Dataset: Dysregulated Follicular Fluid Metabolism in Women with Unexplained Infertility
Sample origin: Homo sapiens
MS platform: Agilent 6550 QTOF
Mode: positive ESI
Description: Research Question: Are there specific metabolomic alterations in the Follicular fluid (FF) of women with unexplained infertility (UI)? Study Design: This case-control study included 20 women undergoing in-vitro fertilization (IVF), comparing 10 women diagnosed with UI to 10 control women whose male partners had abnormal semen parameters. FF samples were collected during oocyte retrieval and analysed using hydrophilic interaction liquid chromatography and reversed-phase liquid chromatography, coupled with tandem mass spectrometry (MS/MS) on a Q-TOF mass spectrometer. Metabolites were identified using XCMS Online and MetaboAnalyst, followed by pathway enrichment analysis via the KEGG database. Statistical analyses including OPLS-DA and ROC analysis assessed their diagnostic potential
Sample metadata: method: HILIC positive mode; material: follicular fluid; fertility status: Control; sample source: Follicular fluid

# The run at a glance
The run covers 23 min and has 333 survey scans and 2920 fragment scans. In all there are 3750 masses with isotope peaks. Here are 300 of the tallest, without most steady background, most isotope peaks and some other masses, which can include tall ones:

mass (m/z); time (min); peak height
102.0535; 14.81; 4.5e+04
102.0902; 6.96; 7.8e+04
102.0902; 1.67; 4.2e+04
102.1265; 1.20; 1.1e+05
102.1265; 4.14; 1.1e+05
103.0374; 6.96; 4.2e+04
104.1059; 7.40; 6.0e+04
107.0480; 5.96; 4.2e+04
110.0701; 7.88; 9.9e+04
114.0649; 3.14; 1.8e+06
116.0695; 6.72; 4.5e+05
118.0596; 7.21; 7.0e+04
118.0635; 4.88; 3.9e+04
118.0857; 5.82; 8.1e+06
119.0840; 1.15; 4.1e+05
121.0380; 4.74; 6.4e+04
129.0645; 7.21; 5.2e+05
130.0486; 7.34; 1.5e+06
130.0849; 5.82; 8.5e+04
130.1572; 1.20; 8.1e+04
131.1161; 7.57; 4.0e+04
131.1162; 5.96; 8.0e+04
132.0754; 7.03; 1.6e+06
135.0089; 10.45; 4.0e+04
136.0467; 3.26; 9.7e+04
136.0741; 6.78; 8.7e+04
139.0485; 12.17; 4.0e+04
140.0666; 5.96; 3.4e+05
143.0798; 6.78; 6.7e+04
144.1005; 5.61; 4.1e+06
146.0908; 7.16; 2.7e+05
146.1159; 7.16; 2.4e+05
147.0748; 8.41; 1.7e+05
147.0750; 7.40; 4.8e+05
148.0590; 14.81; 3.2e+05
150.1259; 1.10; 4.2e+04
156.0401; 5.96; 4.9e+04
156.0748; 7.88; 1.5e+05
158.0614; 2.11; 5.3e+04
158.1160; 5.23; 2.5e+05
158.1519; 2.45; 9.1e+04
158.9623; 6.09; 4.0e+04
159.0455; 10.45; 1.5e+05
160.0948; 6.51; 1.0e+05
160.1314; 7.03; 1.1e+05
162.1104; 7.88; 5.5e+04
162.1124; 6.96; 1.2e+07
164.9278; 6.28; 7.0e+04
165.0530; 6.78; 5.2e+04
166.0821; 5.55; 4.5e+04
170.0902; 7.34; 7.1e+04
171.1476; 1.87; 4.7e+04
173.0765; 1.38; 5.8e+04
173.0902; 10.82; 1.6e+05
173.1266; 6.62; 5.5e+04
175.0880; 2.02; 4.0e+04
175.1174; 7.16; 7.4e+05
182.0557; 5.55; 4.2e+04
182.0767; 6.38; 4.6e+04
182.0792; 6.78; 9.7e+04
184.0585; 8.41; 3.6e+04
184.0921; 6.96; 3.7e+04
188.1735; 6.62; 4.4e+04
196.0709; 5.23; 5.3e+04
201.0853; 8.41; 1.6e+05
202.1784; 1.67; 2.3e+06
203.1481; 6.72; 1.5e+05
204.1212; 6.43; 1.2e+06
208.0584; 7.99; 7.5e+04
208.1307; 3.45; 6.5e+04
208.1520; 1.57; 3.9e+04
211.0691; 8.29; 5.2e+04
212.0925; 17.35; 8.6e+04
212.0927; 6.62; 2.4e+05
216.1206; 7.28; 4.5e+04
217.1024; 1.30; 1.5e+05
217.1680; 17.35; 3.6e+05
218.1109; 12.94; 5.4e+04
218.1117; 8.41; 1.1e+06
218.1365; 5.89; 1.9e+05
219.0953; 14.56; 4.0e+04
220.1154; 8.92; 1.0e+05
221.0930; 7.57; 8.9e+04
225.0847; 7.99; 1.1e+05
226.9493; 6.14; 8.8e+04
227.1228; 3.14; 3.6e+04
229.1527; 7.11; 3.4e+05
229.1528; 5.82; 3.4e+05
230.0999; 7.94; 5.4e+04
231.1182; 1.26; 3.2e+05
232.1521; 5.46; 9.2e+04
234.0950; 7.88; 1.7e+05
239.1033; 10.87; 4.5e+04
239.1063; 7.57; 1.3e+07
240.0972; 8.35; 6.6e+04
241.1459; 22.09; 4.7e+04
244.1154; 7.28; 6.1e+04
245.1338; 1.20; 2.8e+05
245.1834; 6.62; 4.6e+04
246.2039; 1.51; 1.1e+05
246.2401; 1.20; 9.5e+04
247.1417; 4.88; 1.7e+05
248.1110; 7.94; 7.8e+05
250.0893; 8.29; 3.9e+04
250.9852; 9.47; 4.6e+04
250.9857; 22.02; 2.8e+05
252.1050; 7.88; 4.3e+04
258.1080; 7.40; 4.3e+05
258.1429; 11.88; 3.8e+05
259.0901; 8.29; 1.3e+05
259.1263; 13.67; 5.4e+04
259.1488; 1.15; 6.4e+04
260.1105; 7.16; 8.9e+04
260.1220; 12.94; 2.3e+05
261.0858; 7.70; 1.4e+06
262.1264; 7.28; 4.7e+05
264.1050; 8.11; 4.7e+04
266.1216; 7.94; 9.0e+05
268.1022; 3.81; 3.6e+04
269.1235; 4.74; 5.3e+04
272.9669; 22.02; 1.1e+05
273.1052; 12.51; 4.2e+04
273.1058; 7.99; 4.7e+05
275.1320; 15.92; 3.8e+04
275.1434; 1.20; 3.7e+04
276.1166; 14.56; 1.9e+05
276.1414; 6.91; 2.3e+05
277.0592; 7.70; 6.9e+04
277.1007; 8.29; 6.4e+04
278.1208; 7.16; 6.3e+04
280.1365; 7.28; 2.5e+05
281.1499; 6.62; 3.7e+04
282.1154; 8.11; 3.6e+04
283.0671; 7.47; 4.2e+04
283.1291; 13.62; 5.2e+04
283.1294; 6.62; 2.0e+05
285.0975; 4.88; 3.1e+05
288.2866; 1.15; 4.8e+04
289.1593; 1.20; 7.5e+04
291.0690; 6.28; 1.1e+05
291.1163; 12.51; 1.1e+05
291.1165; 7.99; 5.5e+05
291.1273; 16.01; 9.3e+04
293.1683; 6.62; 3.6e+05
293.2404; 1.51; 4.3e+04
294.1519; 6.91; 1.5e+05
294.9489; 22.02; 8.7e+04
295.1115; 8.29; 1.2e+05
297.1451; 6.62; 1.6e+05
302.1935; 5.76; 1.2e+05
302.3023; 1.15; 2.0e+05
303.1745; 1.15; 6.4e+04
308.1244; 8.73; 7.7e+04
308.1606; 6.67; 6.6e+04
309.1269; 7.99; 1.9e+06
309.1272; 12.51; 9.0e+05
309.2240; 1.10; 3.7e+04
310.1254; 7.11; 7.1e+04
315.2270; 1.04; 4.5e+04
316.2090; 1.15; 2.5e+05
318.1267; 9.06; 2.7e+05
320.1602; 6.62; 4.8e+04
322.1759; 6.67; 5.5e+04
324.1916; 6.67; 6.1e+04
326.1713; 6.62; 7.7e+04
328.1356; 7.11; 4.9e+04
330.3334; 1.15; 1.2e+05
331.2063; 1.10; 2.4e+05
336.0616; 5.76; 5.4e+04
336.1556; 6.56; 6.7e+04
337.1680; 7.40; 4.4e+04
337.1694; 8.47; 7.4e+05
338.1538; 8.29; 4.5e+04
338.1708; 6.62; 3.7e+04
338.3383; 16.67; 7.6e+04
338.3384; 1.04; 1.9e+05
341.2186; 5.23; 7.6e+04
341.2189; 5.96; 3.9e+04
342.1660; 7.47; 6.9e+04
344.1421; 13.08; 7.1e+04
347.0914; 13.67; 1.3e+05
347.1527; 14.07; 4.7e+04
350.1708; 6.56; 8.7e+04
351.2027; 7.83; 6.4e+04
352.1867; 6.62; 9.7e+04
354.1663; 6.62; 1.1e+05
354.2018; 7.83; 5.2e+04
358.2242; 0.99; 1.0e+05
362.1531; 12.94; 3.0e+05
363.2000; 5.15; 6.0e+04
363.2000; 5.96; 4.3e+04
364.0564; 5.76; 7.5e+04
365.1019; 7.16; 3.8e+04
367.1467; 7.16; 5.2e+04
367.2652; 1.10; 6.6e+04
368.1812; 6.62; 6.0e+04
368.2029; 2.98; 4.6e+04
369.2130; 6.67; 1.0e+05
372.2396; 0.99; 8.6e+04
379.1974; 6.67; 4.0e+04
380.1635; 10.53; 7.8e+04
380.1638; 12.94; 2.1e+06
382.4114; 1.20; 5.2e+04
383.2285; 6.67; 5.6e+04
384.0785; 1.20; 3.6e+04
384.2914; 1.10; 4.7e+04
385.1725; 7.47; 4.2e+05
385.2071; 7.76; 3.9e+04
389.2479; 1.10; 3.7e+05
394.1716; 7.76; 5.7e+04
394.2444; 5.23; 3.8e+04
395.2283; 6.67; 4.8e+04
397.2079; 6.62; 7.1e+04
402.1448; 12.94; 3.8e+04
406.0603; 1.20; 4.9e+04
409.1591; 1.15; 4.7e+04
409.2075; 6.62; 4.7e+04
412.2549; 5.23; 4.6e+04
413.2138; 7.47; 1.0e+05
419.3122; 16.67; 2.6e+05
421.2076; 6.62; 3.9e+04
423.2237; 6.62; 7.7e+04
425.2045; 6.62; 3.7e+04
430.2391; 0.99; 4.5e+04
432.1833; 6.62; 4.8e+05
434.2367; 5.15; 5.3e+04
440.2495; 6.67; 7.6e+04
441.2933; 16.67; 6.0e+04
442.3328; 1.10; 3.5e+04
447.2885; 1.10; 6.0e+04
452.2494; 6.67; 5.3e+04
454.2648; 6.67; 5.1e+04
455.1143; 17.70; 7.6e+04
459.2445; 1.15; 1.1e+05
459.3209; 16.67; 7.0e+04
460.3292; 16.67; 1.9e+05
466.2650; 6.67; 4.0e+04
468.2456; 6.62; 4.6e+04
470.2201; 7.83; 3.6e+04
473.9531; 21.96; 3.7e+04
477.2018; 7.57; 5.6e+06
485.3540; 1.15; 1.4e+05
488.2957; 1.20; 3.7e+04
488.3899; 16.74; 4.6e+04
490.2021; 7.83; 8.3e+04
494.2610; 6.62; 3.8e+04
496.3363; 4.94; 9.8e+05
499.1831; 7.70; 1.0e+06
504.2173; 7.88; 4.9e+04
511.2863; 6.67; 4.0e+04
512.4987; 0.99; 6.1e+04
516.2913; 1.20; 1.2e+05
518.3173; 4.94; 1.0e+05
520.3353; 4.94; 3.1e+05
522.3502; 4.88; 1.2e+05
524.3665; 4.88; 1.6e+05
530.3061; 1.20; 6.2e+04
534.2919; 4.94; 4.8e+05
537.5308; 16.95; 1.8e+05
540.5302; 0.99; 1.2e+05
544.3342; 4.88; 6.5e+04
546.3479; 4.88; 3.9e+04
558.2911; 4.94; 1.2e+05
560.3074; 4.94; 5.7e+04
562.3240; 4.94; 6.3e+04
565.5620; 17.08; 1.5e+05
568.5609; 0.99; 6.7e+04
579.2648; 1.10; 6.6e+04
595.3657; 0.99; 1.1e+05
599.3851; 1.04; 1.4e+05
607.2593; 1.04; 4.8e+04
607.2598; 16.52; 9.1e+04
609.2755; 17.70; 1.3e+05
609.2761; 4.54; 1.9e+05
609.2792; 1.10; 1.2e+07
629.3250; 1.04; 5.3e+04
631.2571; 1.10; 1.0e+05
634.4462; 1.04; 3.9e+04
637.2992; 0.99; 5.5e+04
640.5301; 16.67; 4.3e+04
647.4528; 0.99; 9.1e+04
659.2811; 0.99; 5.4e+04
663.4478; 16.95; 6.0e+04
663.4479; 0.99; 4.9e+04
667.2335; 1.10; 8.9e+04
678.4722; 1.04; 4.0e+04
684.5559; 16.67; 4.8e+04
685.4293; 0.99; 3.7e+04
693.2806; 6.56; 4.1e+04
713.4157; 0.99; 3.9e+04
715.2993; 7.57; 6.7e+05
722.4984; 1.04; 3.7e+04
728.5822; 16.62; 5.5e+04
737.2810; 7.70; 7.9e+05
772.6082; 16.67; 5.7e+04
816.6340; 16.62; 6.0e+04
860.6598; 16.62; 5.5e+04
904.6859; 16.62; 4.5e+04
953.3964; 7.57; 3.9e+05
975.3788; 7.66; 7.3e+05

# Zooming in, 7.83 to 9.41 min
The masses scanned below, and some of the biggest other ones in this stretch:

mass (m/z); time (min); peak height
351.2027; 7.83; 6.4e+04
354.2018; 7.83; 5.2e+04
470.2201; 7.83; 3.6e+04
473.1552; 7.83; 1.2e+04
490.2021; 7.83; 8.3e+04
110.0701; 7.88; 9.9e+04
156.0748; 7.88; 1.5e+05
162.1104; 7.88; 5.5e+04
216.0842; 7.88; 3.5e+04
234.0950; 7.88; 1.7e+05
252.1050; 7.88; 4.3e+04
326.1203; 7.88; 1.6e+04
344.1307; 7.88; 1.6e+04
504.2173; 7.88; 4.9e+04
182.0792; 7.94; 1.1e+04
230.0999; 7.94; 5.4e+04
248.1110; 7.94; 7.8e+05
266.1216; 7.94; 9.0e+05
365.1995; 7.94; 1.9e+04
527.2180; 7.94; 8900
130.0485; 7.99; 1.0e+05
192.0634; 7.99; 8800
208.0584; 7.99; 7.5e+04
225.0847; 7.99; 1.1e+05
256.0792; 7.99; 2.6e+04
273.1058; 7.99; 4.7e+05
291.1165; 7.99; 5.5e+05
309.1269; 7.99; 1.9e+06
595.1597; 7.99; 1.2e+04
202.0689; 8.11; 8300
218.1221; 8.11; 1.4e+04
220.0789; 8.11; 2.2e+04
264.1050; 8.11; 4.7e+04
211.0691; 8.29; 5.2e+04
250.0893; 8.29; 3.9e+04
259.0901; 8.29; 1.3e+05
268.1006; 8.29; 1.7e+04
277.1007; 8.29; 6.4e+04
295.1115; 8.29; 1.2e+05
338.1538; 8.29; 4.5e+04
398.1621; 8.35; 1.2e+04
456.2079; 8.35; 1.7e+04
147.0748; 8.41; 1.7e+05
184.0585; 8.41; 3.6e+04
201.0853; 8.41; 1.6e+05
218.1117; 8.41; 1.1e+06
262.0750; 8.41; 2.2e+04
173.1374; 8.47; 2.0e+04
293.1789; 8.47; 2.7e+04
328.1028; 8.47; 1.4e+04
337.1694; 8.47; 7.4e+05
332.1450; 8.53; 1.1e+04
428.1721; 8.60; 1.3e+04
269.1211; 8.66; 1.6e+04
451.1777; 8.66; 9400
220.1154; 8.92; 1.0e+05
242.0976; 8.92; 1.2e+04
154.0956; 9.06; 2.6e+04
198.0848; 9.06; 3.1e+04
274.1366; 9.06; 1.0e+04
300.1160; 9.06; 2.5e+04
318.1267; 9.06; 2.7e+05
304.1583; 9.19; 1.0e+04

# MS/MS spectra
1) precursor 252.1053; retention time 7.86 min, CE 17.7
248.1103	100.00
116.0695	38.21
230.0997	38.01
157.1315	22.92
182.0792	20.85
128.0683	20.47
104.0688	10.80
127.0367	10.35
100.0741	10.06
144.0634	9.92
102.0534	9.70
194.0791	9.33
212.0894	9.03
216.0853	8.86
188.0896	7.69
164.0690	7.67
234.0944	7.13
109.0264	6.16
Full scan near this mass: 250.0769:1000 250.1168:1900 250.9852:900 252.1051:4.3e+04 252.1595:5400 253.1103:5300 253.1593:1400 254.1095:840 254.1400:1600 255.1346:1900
Ion formula probably C9H18NO7+. Some main peaks are unassigned, so the spectrum may be mixed.

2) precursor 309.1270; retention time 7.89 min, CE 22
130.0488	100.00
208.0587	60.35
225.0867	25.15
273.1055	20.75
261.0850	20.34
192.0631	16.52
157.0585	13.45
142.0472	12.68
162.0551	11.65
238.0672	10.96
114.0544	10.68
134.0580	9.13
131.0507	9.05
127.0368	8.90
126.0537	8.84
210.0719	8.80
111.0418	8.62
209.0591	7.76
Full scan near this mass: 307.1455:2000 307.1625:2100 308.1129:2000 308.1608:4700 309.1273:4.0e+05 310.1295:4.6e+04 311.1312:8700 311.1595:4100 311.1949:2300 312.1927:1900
[M+H]+ of C11H20N2O8; a weak lead is NC(=O)CCC(NCC(=O)C(O)C(O)C(O)CO)C(=O)O or something close to it. Class: Carboxylic acids and derivatives.
Peaks: 273.1055 C11H17N2O6+ (loss of 2 H2O) | 208.0587 C10H10NO4+ | 192.0631 C10H10NO3+ | 134.0580 C8H8NO+ | 130.0488 C5H8NO3+ (loss of C6H13NO5) | 126.0537 C6H8NO2+ (loss of C5H13NO6) | 114.0544 C5H8NO2+ (loss of C6H13NO6)
Possible structures for C11H20N2O8 [M+H]+ (probability): 41% NC(=O)CCC(NCC(=O)C(O)C(O)C(O)CO)C(=O)O | 59% something else

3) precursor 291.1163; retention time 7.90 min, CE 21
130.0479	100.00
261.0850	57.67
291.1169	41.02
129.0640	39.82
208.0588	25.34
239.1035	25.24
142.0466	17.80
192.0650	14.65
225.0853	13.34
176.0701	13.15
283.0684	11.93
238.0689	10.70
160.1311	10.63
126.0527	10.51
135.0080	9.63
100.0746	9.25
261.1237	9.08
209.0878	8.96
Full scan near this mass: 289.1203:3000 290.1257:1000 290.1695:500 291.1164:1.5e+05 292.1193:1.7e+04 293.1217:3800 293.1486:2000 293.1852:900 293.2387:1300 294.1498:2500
Likely formula C11H20N2O8 ([M+H-H2O]+, ion C11H19N2O7+). Another ion of the same compound would help confirm this.
Peaks: 291.1169 C11H19N2O7+ precursor | 238.0689 C11H12NO5+ (loss of 2 H2O + NH3) | 225.0853 C10H13N2O4+ | 208.0588 C10H10NO4+ | 192.0650 C10H10NO3+ | 176.0701 C10H10NO2+ | 160.1311 C8H18NO2+ (loss of C3HNO5) | 130.0479 C5H8NO3+ (loss of C6H11NO4) | 129.0640 C5H9N2O2+ (loss of C6H10O5) | 100.0746 C5H10NO+ (loss of C6H9NO6)

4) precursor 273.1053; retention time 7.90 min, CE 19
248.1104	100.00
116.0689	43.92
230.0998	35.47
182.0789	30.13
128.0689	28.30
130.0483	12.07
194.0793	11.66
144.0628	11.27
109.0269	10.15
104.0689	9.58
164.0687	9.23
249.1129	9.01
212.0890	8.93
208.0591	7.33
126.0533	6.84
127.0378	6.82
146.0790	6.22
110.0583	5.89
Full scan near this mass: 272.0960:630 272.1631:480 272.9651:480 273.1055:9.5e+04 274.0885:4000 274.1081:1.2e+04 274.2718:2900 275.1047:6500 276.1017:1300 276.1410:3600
Appears at about the same time as scan 2, whose fragments include this mass, so it may be a piece formed before the scan. Going by this scan only: Ion formula probably C11H17N2O6+. Another ion of the same compound would help confirm this.
Peaks: 230.0998 C10H16NO5+ (loss of HNCO) | 212.0890 C10H14NO4+ (loss of CH3NO2) | 208.0591 C10H10NO4+ | 194.0793 C10H12NO3+ (loss of CH5NO3) | 182.0789 C9H12NO3+ (loss of C2H5NO3) | 164.0687 C9H10NO2+ (loss of C2H7NO4) | 146.0790 C6H12NO3+ (loss of C5H5NO3) | 130.0483 C5H8NO3+ (loss of C6H9NO3) | 128.0689 C6H10NO2+ (loss of C5H7NO4) | 127.0378 C6H7O3+ (loss of C5H10N2O3) | 126.0533 C6H8NO2+ (loss of C5H9NO4) | 116.0689 C5H10NO2+ (loss of C6H7NO4) | 110.0583 C6H8NO+ (loss of C5H9NO5) | 109.0269 C6H5O2+ (loss of C5H12N2O4) | 104.0689 C4H10NO2+ (loss of C7H7NO4)

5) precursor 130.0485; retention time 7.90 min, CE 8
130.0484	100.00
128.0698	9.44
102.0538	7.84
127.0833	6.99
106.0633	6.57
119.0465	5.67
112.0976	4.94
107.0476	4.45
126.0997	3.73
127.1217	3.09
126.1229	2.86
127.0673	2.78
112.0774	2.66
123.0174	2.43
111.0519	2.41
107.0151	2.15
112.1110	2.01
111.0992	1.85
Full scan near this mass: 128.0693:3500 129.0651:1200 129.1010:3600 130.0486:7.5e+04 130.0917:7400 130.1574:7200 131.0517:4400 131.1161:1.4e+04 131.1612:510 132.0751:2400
Ion formula probably C5H8NO3+. A better scan would help confirm this.

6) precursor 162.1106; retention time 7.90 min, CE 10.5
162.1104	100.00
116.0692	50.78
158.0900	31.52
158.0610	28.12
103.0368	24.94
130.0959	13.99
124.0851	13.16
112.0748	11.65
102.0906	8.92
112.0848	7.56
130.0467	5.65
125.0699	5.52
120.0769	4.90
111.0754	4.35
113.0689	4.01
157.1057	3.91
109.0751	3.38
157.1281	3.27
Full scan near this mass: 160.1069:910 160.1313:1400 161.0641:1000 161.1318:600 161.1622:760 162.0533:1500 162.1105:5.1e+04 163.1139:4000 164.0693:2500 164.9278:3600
Ion formula probably C7H16NO3+. This spectrum alone may not be enough to confirm it.

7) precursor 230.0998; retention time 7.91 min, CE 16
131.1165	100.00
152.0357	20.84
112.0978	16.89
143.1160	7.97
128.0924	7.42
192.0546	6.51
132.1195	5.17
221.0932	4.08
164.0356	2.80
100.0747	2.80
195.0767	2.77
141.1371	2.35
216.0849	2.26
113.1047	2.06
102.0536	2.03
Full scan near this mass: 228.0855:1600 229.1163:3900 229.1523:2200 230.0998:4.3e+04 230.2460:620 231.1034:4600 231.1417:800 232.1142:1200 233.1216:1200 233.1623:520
Ion formula probably C10H16NO5+. Another ion of the same compound would help confirm this. Some main peaks are unassigned, so the spectrum may be mixed.

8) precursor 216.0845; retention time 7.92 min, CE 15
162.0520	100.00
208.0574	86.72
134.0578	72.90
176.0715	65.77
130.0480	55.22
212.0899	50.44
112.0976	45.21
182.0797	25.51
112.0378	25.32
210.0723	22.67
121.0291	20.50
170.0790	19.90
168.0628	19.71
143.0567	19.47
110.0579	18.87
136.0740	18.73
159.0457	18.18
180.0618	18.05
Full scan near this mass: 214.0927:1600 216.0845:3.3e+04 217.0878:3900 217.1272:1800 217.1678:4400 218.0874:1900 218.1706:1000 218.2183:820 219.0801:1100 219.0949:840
Elutes with scan 1, which has this ion among its fragments, so it may be a piece formed before the scan. Without that clue: Ion formula probably C9H14NO5+. A better scan would help confirm this.

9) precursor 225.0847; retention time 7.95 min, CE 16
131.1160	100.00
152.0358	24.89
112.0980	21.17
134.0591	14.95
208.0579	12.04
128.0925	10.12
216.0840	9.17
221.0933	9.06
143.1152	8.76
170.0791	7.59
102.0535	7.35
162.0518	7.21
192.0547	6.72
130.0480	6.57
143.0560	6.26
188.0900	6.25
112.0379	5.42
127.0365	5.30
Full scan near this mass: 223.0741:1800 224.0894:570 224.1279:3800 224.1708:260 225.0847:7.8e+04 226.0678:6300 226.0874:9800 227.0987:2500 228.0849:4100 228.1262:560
Comes out with scan 3, whose fragments include this mass, so it may be a piece formed before the scan. From this scan alone: Ion formula probably C10H13N2O4+. A better scan would help confirm this. Some main peaks are unassigned, so the spectrum may be mixed.

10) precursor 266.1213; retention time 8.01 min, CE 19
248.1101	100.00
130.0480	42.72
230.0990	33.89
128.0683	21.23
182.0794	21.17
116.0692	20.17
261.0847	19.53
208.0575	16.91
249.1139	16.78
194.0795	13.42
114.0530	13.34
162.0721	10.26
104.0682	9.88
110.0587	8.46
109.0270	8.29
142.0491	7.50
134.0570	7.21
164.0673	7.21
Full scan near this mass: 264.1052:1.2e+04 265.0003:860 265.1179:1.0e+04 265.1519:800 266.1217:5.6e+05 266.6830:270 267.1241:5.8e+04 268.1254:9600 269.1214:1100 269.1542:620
Likely formula C10H19NO7 ([M+H]+, ion C10H20NO7+).
Peaks: 248.1101 C10H18NO6+ (loss of H2O) | 230.0990 C10H16NO5+ (loss of 2 H2O) | 194.0795 C10H12NO3+ | 182.0794 C9H12NO3+ | 142.0491 C6H8NO3+ | 130.0480 C5H8NO3+ (loss of C5H12O4) | 116.0692 C5H10NO2+ (loss of C5H10O5) | 110.0587 C6H8NO+ | 109.0270 C6H5O2+
Possible structures for C10H19NO7 [M+H]+ (probability): 14% CCC(NC(C=O)C(O)C(O)C(O)CO)C(=O)O | 7% O=CC(NCCCC(=O)O)C(O)C(O)C(O)CO (in silico) | 6% 1-[(3-carboxypropyl)amino]-1-deoxy-fructofuranose, O=C(O)CCCNCC1(O)OC(CO)C(O)C1O | 73% something else

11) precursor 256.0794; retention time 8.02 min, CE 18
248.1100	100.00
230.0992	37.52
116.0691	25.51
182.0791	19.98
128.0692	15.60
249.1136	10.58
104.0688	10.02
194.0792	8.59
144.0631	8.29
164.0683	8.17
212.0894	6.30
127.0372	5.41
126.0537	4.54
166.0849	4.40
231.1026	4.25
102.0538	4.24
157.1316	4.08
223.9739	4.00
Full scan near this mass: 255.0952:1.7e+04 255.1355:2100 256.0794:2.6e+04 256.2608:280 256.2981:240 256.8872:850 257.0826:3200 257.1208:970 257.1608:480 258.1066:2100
Ion formula probably C11H14NO6+. Some main peaks are unassigned, so the spectrum may be mixed.

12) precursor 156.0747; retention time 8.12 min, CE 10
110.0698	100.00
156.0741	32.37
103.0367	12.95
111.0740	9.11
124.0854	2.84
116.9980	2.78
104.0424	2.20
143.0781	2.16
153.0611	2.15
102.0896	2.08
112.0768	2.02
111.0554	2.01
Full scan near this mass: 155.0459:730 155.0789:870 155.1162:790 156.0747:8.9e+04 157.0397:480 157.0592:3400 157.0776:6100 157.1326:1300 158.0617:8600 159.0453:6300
[M+H]+ of C6H9N3O2, probably histidine, NC(Cc1c[nH]cn1)C(=O)O.
Peaks: 156.0741 C6H10N3O2+ precursor | 110.0698 C5H8N3+ histidine immonium
Possible structures for C6H9N3O2 [M+H]+ (probability): 79% histidine, NC(Cc1c[nH]cn1)C(=O)O | 21% something else

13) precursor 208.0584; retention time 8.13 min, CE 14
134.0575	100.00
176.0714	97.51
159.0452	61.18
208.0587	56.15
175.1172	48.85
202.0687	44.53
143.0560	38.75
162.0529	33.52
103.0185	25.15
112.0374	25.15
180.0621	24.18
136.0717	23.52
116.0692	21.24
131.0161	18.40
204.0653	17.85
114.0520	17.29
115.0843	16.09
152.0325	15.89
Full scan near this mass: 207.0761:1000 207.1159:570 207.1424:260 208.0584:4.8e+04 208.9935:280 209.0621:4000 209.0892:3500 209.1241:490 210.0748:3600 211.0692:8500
This mass peaks at the same time as that of scan 2, whose fragments include this mass, so it may be a piece broken off in the ion source. Without that clue: Ion formula probably C10H10NO4+. Another ion of the same compound would help confirm this.

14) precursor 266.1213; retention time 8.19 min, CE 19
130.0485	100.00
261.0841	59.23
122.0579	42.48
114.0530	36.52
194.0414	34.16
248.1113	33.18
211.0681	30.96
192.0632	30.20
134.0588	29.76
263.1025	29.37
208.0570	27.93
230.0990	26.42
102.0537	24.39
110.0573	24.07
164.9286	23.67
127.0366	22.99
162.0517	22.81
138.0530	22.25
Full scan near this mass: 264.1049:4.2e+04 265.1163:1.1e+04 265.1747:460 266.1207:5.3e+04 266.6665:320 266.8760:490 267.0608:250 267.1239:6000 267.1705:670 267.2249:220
Ion formula probably C10H20NO7+.
Peaks: 248.1113 C10H18NO6+ (loss of H2O) | 138.0530 C7H8NO2+ | 134.0588 C8H8NO+ | 130.0485 C5H8NO3+ (loss of C5H12O4) | 114.0530 C5H8NO2+ (loss of C5H12O5) | 102.0537 C4H8NO2+ (loss of C6H12O5)

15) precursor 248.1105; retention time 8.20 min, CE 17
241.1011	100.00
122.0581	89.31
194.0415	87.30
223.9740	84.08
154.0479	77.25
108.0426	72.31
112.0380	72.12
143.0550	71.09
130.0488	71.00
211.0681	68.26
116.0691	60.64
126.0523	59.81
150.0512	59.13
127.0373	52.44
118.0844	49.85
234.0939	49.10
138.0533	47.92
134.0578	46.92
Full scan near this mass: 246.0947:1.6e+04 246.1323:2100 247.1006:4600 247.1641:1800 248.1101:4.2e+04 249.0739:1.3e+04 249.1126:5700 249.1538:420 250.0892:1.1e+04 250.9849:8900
Appears at about the same time as scan 10, and together they fit one molecule, C10H19NO7, as [M+H]+ there and [M+H-H2O]+ here. So this ion is probably C10H18NO6+.

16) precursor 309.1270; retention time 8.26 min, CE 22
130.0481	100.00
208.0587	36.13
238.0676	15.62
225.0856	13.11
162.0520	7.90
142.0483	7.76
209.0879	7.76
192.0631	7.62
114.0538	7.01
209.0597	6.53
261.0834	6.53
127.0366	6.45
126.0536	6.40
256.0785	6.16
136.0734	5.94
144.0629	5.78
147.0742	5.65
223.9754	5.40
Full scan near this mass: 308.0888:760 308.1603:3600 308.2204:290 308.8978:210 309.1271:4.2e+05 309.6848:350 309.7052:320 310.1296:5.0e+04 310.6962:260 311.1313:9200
[M+H]+ of C11H20N2O8; a weak lead is NC(=O)CCC(NCC(=O)C(O)C(O)C(O)CO)C(=O)O or something close to it.
Peaks: 256.0785 C11H14NO6+ (loss of 2 H2O + NH3) | 225.0856 C10H13N2O4+ | 208.0587 C10H10NO4+ | 192.0631 C10H10NO3+ | 142.0483 C6H8NO3+ (loss of C5H13NO5) | 130.0481 C5H8NO3+ (loss of C6H13NO5) | 126.0536 C6H8NO2+ (loss of C5H13NO6) | 114.0538 C5H8NO2+ (loss of C6H13NO6)
Possible structures for C11H20N2O8 [M+H]+ (probability): 41% NC(=O)CCC(NCC(=O)C(O)C(O)C(O)CO)C(=O)O | 59% something else

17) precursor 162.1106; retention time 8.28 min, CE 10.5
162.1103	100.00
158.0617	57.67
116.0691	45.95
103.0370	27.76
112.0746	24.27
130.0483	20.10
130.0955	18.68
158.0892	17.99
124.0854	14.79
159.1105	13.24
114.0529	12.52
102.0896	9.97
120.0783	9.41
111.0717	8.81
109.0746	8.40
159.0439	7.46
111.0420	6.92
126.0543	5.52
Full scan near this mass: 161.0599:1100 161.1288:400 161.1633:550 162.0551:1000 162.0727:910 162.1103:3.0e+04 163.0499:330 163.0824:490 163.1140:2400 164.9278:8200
Losses from the precursor: C2H6O to 116.0691, C3H9N to 103.0370, C2H4O2 to 102.0896. Small ions: 130.0955 C5H12N3O+, 116.0691 C5H10NO2+.

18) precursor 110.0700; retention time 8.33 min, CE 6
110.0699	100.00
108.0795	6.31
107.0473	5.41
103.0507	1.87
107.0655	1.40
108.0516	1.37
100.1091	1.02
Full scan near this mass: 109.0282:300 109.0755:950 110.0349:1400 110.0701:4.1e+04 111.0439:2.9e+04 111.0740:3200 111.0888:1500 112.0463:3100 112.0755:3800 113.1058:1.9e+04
This mass peaks at the same time as that of scan 12, which has this ion among its fragments, so it may be a piece broken off in the ion source. Going by this scan only: Composition C5H8N3+; not identified further. May be an in-source fragment.

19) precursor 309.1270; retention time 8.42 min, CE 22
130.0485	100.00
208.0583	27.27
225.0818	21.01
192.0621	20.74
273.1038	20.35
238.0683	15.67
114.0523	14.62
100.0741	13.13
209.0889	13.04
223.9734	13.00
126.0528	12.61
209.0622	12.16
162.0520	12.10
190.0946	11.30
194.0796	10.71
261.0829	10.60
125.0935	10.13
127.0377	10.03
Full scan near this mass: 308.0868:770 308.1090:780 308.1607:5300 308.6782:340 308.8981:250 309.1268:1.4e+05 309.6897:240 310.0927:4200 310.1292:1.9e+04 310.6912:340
Likely formula C11H20N2O8 ([M+H]+, ion C11H21N2O8+).
Peaks: 261.0829 C10H15NO7+• | 238.0683 C11H12NO5+ | 208.0583 C10H10NO4+ | 194.0796 C10H12NO3+ | 130.0485 C5H8NO3+ (loss of C6H13NO5) | 127.0377 C6H7O3+ (loss of C5H14N2O5) | 100.0741 C5H10NO+
Possible structures for C11H20N2O8 [M+H]+ (probability): 41% NC(=O)CCC(NCC(=O)C(O)C(O)C(O)CO)C(=O)O | 59% something else

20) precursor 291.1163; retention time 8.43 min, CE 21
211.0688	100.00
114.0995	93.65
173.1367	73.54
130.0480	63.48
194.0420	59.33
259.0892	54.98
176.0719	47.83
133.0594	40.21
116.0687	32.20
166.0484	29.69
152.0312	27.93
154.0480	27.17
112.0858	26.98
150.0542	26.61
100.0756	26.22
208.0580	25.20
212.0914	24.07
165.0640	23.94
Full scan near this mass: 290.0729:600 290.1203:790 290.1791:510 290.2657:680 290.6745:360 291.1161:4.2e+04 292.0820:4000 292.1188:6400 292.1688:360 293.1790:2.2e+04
Ion formula probably C11H19N2O7+. A better scan would help confirm this.
Peaks: 259.0892 C10H15N2O6+ (loss of CH4O) | 211.0688 C9H11N2O4+ | 208.0580 C10H10NO4+ | 166.0484 C8H8NO3+ | 165.0640 C8H9N2O2+ | 154.0480 C7H8NO3+ (loss of C4H11NO4) | 150.0542 C8H8NO2+ | 133.0594 C4H9N2O3+ (loss of C7H10O4) | 130.0480 C5H8NO3+ (loss of C6H11NO4) | 116.0687 C5H10NO2+ (loss of C6H9NO5) | 100.0756 C5H10NO+ (loss of C6H9NO6)

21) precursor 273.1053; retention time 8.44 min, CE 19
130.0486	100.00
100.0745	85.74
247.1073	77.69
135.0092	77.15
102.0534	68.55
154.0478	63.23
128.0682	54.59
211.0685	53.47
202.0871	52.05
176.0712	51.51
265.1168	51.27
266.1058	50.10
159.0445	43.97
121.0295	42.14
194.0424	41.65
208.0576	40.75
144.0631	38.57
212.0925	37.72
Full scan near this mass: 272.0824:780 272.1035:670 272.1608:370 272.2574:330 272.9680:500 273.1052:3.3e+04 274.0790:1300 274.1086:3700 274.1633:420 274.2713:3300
This mass peaks at the same time as that of scan 2, which has this ion among its fragments, so it may be a piece formed before the scan. Without that clue: Losses from the precursor: C5H7NO3 to 144.0631. Small ions: 130.0486 C5H8NO3+, 102.0534 C4H8NO2+.

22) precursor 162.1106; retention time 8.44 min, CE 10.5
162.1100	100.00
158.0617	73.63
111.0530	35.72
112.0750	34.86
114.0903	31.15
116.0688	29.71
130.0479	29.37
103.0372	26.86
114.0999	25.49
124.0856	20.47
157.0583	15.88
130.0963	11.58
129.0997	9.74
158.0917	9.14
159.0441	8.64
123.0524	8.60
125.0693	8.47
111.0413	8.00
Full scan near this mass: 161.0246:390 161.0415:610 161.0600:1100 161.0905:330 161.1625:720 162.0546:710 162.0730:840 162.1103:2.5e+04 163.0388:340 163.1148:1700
Ion formula probably C7H16NO3+. This spectrum alone may not be enough to confirm it.

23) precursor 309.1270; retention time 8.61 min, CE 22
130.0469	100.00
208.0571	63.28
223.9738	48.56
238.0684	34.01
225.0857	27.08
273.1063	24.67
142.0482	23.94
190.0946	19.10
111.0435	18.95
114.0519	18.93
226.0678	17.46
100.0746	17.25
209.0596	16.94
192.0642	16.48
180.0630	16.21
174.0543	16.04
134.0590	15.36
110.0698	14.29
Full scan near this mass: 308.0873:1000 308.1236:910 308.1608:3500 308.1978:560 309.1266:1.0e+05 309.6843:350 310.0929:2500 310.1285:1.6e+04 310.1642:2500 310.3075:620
Likely formula C11H20N2O8 ([M+H]+, ion C11H21N2O8+).
Peaks: 273.1063 C11H17N2O6+ (loss of 2 H2O) | 238.0684 C11H12NO5+ | 226.0678 C10H12NO5+ | 225.0857 C10H13N2O4+ | 192.0642 C10H10NO3+ | 180.0630 C9H10NO3+ | 174.0543 C10H8NO2+ | 142.0482 C6H8NO3+ (loss of C5H13NO5) | 134.0590 C8H8NO+ | 111.0435 C6H7O2+ (loss of C5H14N2O6) | 100.0746 C5H10NO+
Possible structures for C11H20N2O8 [M+H]+ (probability): 41% NC(=O)CCC(NCC(=O)C(O)C(O)C(O)CO)C(=O)O | 59% something else

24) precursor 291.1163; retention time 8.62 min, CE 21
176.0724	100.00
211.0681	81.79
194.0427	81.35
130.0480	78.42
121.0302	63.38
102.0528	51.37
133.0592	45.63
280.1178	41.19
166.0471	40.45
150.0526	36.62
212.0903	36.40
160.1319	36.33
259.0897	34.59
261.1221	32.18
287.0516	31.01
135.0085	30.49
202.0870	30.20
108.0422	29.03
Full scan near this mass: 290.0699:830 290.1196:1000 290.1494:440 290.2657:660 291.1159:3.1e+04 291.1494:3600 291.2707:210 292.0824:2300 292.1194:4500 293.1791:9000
Composition C11H19N2O7+; not identified further. Another ion of the same compound would help confirm this.

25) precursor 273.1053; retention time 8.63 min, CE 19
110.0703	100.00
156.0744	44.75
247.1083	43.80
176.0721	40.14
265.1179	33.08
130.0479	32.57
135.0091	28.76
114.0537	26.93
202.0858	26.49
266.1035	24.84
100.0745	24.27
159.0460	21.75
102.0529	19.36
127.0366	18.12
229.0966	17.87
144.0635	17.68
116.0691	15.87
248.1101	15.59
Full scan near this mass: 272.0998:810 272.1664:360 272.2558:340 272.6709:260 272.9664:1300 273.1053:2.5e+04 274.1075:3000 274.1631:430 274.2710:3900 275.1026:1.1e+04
This mass peaks at the same time as that of scan 2, which has this ion among its fragments, so it may be a piece broken off in the ion source. Without that clue: Losses from the precursor: C5H7NO3 to 144.0635. Small ions: 144.0635 C6H10NO3+, 130.0479 C5H8NO3+, 116.0691 C5H10NO2+, 114.0537 C5H8NO2+.

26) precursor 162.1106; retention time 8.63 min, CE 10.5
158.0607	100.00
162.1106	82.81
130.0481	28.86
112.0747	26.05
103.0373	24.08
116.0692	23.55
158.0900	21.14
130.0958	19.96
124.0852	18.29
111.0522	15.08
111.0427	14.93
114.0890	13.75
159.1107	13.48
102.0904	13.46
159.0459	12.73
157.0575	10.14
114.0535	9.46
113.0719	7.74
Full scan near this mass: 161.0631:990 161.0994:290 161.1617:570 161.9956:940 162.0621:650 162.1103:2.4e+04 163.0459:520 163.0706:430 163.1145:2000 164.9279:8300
Ion formula probably C7H16NO3+. This spectrum alone may not be enough to confirm it. Some main peaks are unassigned, so the spectrum may be mixed.

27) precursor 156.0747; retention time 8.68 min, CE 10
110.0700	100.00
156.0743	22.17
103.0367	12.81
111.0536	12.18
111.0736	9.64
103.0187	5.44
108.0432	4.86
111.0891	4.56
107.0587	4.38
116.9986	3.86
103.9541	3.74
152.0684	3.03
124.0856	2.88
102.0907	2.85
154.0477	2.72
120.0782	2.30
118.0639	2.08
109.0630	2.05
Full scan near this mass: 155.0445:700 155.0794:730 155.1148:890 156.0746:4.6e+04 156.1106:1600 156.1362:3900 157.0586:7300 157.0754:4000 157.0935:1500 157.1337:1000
Likely histidine, NC(Cc1c[nH]cn1)C(=O)O or a close isomer (C6H9N3O2, [M+H]+).
Peaks: 156.0743 C6H10N3O2+ precursor | 111.0536 C5H7N2O+ (loss of CH3NO) | 110.0700 C5H8N3+ (loss of CH2O2)
Possible structures for C6H9N3O2 [M+H]+ (probability): 22% histidine, NC(Cc1c[nH]cn1)C(=O)O | 78% something else

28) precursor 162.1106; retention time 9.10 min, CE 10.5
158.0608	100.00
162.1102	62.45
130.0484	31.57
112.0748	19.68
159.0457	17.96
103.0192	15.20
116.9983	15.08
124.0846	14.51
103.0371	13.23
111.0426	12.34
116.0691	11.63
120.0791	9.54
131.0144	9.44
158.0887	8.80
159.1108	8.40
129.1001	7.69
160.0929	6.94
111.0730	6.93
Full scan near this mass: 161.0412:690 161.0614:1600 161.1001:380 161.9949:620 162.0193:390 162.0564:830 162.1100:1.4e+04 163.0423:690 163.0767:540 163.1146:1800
Ion formula probably C7H16NO3+. This spectrum alone may not be enough to confirm it. Some main peaks are unassigned, so the spectrum may be mixed.

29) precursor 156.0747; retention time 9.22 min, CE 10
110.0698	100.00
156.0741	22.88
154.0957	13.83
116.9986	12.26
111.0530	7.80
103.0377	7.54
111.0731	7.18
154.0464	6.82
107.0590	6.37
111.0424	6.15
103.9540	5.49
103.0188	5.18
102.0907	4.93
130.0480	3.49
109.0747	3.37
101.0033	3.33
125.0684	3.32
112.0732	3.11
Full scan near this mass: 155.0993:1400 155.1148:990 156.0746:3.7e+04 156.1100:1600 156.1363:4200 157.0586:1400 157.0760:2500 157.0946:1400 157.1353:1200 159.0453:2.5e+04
[M+H]+ of C6H9N3O2, probably histidine, NC(Cc1c[nH]cn1)C(=O)O. Class: Carboxylic acids and derivatives. A better scan would help confirm this.
Peaks: 156.0741 C6H10N3O2+ precursor | 110.0698 C5H8N3+ histidine immonium
Possible structures for C6H9N3O2 [M+H]+ (probability): 86% histidine, NC(Cc1c[nH]cn1)C(=O)O | 14% something else

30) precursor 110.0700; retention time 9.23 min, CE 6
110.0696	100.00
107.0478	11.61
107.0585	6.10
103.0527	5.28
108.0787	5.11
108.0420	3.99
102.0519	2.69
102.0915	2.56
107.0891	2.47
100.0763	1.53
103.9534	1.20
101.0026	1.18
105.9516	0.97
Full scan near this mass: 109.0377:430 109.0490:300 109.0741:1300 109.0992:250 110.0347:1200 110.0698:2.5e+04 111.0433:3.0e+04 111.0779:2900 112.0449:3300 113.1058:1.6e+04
This mass peaks at the same time as that of scan 12, which has this ion among its fragments, so it may be a piece formed before the scan. From this scan alone: Ion formula probably C5H8N3+. A better scan would help confirm this.

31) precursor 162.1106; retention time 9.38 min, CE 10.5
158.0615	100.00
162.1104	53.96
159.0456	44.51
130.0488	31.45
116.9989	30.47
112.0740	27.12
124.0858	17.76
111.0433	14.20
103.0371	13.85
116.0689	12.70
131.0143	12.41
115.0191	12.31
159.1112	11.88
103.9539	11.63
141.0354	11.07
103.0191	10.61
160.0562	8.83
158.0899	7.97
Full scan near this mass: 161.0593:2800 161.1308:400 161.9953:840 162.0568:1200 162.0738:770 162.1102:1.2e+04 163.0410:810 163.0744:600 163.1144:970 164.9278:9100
Losses from the precursor: C2H6O to 116.0689, C3H9N to 103.0371. Small ions: 116.0689 C5H10NO2+.

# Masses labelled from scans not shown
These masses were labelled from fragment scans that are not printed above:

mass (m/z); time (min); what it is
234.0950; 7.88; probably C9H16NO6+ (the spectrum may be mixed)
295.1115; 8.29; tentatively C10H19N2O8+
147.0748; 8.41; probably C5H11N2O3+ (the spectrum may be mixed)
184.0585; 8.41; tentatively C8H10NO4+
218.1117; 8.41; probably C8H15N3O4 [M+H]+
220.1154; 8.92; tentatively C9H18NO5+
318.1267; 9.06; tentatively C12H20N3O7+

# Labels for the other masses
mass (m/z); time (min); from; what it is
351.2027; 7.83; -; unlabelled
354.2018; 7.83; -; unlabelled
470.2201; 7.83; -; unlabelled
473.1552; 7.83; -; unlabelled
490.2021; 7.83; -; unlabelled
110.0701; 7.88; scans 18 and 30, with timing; C5H8N3+, probably an in-source fragment of the molecule that gives 156.0748 (likely histidine)
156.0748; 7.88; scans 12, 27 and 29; likely histidine, C6H9N3O2 [M+H]+
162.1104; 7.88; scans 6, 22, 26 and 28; tentatively C7H16NO3+
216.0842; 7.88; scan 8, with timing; C9H14NO5+, probably an in-source fragment of the molecule that gives 252.1050 (tentatively C9H18NO7+)
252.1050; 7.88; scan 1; tentatively C9H18NO7+ (the spectrum may be mixed)
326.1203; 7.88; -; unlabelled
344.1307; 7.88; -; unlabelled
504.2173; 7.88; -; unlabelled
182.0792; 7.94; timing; probably an in-source fragment of the molecule that gives 266.1216 (C10H19NO7)
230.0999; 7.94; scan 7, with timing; C10H16NO5+, probably an in-source fragment of the molecule that gives 266.1216 (C10H19NO7)
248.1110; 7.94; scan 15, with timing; probably [M+H-H2O]+ of the molecule that gives 266.1216 (C10H19NO7)
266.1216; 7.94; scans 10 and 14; probably C10H19NO7 [M+H]+
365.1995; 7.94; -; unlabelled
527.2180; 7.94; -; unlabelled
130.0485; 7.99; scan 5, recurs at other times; tentatively C5H8NO3+ (perhaps background, or a peak's tail)
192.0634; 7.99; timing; probably an in-source fragment of the molecule that gives 309.1269 (tentatively NC(=O)CCC(NCC(=O)C(O)C(O)C(O)CO)C(=O)O or an isomer)
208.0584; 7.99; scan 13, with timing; C10H10NO4+, probably an in-source fragment of the molecule that gives 309.1269 (tentatively NC(=O)CCC(NCC(=O)C(O)C(O)C(O)CO)C(=O)O or an isomer)
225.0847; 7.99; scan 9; tentatively C10H13N2O4+ (the spectrum may be mixed)
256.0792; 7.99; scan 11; tentatively C11H14NO6+ (the spectrum may be mixed)
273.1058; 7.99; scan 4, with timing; C11H17N2O6+, probably an in-source fragment of the molecule that gives 309.1269 (tentatively NC(=O)CCC(NCC(=O)C(O)C(O)C(O)CO)C(=O)O or an isomer)
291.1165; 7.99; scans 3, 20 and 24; probably C11H20N2O8 [M+H-H2O]+
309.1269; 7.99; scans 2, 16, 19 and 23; tentatively NC(=O)CCC(NCC(=O)C(O)C(O)C(O)CO)C(=O)O or an isomer, C11H20N2O8 [M+H]+
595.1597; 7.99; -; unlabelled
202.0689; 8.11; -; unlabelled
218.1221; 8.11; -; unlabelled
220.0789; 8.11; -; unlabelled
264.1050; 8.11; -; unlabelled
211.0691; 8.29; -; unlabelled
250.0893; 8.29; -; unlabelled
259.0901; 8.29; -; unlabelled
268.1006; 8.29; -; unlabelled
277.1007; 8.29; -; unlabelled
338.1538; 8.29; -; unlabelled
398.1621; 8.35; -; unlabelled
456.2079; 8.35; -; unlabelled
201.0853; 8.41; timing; probably [M+H-NH3]+ of the molecule that gives 218.1117 (C8H15N3O4)
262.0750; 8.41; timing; probably [M+2Na-H]+ of the molecule that gives 218.1117 (C8H15N3O4)
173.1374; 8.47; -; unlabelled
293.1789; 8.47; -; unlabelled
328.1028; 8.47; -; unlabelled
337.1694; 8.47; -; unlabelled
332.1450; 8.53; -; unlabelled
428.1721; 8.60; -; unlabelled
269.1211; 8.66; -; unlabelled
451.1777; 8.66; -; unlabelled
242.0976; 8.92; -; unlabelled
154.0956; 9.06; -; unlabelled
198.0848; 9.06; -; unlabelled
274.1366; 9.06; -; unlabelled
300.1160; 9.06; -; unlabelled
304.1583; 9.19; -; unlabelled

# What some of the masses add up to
- At 7.88 min, 2 masses probably come from one molecule, likely histidine (C6H9N3O2): 156.0748 [M+H]+ and 110.0701 fragment.
- At 7.94 min, 4 masses probably come from one molecule, C10H19NO7: 266.1216 [M+H]+, 248.1110 [M+H-H2O]+, 182.0792 fragment and 230.0999 fragment.
- At 7.99 min, 4 masses probably come from one molecule, tentatively NC(=O)CCC(NCC(=O)C(O)C(O)C(O)CO)C(=O)O or an isomer (C11H20N2O8): 309.1269 [M+H]+, 192.0634 fragment, 208.0584 fragment and 273.1058 fragment.
- At 8.41 min, 3 masses probably come from one molecule, C8H15N3O4: 218.1117 [M+H]+, 262.0750 [M+2Na-H]+ and 201.0853 [M+H-NH3]+.